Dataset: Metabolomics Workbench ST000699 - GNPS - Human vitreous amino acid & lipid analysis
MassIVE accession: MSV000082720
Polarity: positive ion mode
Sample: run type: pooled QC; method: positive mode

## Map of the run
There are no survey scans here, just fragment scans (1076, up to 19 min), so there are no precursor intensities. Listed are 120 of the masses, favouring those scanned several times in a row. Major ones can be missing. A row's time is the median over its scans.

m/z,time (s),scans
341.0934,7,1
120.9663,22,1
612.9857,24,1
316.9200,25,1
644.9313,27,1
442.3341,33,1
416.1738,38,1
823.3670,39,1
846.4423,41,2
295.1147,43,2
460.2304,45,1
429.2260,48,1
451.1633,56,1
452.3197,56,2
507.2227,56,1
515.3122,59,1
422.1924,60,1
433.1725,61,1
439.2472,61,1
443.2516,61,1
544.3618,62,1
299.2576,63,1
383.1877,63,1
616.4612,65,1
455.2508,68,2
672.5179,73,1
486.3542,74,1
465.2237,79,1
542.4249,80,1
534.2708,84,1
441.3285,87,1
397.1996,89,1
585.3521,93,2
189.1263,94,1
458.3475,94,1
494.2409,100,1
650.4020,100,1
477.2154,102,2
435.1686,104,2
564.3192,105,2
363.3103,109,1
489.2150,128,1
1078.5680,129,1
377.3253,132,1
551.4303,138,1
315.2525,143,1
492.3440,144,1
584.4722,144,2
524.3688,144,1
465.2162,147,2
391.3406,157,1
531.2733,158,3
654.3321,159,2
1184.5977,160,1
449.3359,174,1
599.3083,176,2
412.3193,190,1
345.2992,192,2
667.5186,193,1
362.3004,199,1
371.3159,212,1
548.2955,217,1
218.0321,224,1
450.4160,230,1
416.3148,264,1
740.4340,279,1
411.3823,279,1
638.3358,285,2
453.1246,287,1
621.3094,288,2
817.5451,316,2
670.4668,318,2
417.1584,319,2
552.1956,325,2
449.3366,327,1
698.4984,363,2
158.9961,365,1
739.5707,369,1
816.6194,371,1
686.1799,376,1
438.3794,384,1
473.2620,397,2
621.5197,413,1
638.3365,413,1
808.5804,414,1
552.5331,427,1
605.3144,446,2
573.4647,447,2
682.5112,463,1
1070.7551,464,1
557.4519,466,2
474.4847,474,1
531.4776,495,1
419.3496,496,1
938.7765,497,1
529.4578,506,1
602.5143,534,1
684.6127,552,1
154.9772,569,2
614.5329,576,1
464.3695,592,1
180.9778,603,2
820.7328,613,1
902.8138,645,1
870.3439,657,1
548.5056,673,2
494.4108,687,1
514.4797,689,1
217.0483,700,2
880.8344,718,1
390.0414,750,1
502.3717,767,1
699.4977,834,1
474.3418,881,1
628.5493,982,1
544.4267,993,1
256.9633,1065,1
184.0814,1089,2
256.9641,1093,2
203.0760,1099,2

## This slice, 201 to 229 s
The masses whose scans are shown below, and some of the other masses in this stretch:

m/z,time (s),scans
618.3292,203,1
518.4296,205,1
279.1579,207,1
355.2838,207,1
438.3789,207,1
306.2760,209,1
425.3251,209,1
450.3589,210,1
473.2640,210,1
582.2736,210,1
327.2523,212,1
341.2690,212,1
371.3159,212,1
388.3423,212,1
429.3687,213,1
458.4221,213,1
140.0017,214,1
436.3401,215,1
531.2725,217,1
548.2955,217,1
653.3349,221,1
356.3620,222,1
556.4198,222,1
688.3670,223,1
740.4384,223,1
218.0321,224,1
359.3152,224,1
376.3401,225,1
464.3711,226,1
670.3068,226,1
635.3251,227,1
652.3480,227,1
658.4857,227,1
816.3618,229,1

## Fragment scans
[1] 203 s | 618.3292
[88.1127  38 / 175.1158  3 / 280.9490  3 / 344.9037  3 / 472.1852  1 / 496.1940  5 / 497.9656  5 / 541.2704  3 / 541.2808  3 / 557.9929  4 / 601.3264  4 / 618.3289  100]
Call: Formula candidates: C30H52NO10S+, score 0.10. Low-mass fragments fit 88.1127 C5H14N+.

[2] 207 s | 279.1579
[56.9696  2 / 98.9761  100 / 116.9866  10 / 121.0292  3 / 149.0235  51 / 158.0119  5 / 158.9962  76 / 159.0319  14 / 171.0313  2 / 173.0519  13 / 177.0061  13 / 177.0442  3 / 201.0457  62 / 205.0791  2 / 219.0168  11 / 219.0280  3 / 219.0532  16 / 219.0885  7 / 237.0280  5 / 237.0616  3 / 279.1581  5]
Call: Likely calcium adduct ion: CaC10H27N2O4+.

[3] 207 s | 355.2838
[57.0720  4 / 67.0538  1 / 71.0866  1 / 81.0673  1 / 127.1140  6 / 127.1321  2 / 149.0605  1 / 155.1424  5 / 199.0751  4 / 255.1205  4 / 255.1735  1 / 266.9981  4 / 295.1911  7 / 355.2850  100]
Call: Tentative composition C21H39O4+. A better scan would help confirm this.

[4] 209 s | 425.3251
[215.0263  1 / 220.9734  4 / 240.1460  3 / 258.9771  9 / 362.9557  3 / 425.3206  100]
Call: Tentative composition C23H46NaO5+. Another ion of the same compound would help confirm this.

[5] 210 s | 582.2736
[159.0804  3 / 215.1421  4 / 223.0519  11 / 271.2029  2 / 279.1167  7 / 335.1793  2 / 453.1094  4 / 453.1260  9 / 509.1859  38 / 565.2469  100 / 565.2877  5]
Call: Tentative composition C29H46NO7P2+.
Peaks: 223.0519: C11H12O3P+; 279.1167: C22H15+; 453.1260: C21H27O7P2+; 509.1859: C25H35O7P2+ loss of C4H11N; 565.2469: C29H43O7P2+ loss of NH3

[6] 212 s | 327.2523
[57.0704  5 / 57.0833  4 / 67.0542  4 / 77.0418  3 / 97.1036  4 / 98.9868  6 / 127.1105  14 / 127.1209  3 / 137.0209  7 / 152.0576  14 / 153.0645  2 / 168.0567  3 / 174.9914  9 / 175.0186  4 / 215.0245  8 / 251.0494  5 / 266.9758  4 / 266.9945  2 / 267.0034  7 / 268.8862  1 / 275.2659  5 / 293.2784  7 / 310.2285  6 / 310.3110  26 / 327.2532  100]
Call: Tentative composition C19H35O4+. The call may need more than this one scan.

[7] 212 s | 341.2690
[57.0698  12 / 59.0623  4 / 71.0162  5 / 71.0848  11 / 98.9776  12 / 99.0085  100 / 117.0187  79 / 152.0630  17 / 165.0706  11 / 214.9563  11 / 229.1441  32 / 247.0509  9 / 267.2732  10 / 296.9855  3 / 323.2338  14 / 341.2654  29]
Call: Likely Bis(2-ethylhexyl), CCCCC(CC)COC(=O)C=CC(=O)OCC(CC)CCCC (C20H36O4, [M+H]+).
Candidates for C20H36O4 [M+H]+, with the chance of each: Bis(2-ethylhexyl), CCCCC(CC)COC(=O)C=CC(=O)OCC(CC)CCCC (0.78); other (0.22)
Peaks: 57.0698: C4H9+ (piece *CCCC); 71.0848: C5H11+; 99.0085: C4H3O3+; 117.0187: C4H5O4+; 229.1441: C12H21O4+ (piece *OC(=O)C=CC(=O)OCC(CC)CCCC); 341.2654: precursor

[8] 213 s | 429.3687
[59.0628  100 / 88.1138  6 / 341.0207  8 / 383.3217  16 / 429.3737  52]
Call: Composition C24H49N2O4+; not identified further. Another ion of the same compound would help confirm this.

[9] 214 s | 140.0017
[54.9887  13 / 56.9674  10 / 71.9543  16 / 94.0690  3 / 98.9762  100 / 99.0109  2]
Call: Likely inorganic or metal-containing ion.

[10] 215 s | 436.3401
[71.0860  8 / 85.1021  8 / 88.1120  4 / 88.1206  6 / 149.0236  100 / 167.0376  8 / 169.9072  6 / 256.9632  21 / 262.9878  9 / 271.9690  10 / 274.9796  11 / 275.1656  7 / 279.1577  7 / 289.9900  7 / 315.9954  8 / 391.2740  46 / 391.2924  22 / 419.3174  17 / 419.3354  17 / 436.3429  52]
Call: Likely formula C26H42O4 ([M+NH4]+, ion C26H46NO4+).

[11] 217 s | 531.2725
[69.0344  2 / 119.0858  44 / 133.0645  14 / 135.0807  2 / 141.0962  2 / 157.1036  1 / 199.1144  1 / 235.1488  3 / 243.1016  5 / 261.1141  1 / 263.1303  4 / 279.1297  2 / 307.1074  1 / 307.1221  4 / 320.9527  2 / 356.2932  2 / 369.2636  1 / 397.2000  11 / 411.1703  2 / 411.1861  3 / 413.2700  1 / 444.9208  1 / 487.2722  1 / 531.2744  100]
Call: Tentative composition C33H39O6+. Another ion of the same compound would help confirm this.
Peaks: 119.0858: C9H11+; 133.0645: C9H9O+; 135.0807: C9H11O+; 235.1488: C18H19+; 243.1016: C15H15O3+; 397.2000: C24H29O5+; 531.2744: precursor

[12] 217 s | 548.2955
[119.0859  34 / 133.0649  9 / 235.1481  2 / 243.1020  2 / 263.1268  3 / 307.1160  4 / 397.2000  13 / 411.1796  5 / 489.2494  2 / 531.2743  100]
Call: Likely formula C33H38O6 ([M+NH4]+, ion C33H42NO6+).
Peaks: 119.0859: C9H11+; 133.0649: C9H9O+; 307.1160: C16H19O6+; 397.2000: C24H29O5+; 411.1796: C24H27O6+; 531.2743: C33H39O6+ loss of NH3

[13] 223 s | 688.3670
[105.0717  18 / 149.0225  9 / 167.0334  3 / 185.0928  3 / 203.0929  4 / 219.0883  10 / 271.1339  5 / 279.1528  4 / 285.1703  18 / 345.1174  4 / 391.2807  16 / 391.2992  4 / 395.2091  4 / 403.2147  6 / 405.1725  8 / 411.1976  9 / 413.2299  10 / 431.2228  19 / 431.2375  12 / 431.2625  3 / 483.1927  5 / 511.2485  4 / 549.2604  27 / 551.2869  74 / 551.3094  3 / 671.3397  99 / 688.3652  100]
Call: Formula candidates: C40H52FN3O4P+, score 0.09. Losses from the precursor: NH3 to 671.3397.

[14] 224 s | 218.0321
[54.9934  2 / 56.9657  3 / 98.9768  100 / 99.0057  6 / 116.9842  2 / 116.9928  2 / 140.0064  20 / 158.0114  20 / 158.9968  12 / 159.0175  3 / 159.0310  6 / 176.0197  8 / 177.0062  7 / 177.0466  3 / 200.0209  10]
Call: Likely calcium adduct ion: CaC6H12NO5+.

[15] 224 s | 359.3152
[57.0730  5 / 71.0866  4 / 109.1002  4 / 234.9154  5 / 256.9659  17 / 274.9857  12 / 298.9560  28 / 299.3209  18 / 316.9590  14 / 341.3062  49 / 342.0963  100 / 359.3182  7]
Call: Tentative composition C21H43O4+.

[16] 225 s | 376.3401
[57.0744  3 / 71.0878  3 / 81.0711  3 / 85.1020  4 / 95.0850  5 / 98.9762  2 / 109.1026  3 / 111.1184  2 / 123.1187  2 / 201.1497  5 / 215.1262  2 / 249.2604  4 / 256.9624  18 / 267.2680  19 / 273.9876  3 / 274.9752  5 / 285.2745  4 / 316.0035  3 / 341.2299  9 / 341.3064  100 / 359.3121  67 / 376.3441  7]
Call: Tentatively the lipid MG 18:0 (C21H42O4, [M+NH4]+). A better scan would help confirm this.
Peaks: 95.0850: C7H11+; 201.1497: C11H21O3+; 267.2680: C18H35O+; 341.3064: C21H41O3+ loss of H2O + NH3; 376.3441: precursor

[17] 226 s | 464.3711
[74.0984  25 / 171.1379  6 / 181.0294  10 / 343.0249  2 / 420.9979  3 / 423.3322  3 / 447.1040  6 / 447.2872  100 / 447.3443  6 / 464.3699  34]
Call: Likely siloxane background ion. A better scan would help confirm this.

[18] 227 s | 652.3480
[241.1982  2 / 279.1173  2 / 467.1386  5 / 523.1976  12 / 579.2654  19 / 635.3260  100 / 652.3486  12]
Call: Tentative composition C34H56NO7P2+.
Peaks: 467.1386: C22H29O7P2+; 523.1976: C26H37O7P2+; 579.2654: C30H45O7P2+ loss of C4H11N; 635.3260: C34H53O7P2+ loss of NH3; 652.3486: precursor

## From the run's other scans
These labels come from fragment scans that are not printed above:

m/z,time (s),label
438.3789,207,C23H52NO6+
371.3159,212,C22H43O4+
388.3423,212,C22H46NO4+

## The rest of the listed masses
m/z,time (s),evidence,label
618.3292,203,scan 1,unknown
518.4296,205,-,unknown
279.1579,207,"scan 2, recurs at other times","probably a calcium adduct ion (perhaps background, or a peak's tail)"
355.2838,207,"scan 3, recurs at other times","tentatively C21H39O4+ (perhaps background, or a peak's tail)"
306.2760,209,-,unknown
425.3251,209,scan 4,tentatively C23H46NaO5+
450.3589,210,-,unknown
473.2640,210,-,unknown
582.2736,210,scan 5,tentatively C29H46NO7P2+
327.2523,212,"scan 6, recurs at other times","tentatively C19H35O4+ (perhaps background, or a peak's tail)"
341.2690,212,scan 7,"likely Bis(2-ethylhexyl), C20H36O4 [M+H]+, usually a lab contaminant"
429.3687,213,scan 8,probably C24H49N2O4+
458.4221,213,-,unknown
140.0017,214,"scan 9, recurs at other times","probably an inorganic or metal-containing ion (perhaps background, or a peak's tail)"
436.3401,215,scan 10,probably C26H42O4 [M+NH4]+
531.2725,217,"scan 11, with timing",probably [M+H]+ of the molecule that gives 548.2955 (C33H38O6)
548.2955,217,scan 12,probably C33H38O6 [M+NH4]+
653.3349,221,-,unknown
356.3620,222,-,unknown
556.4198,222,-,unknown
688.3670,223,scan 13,unknown
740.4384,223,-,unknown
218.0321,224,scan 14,probably a calcium adduct ion
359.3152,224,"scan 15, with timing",probably [M+H]+ of the molecule that gives 376.3401 (tentatively MG 18:0)
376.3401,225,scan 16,"tentatively MG 18:0, C21H42O4 [M+NH4]+"
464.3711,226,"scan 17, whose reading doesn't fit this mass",unknown
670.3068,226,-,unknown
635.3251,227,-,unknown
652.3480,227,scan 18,tentatively C34H56NO7P2+
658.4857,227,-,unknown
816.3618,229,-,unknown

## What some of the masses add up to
- At 217 s, 2 masses probably come from one molecule, C33H38O6: 548.2955 [M+NH4]+ and 531.2725 [M+H]+.
- At 225 s, 2 masses probably come from one molecule, tentatively MG 18:0 (C21H42O4): 376.3401 [M+NH4]+ and 359.3152 [M+H]+.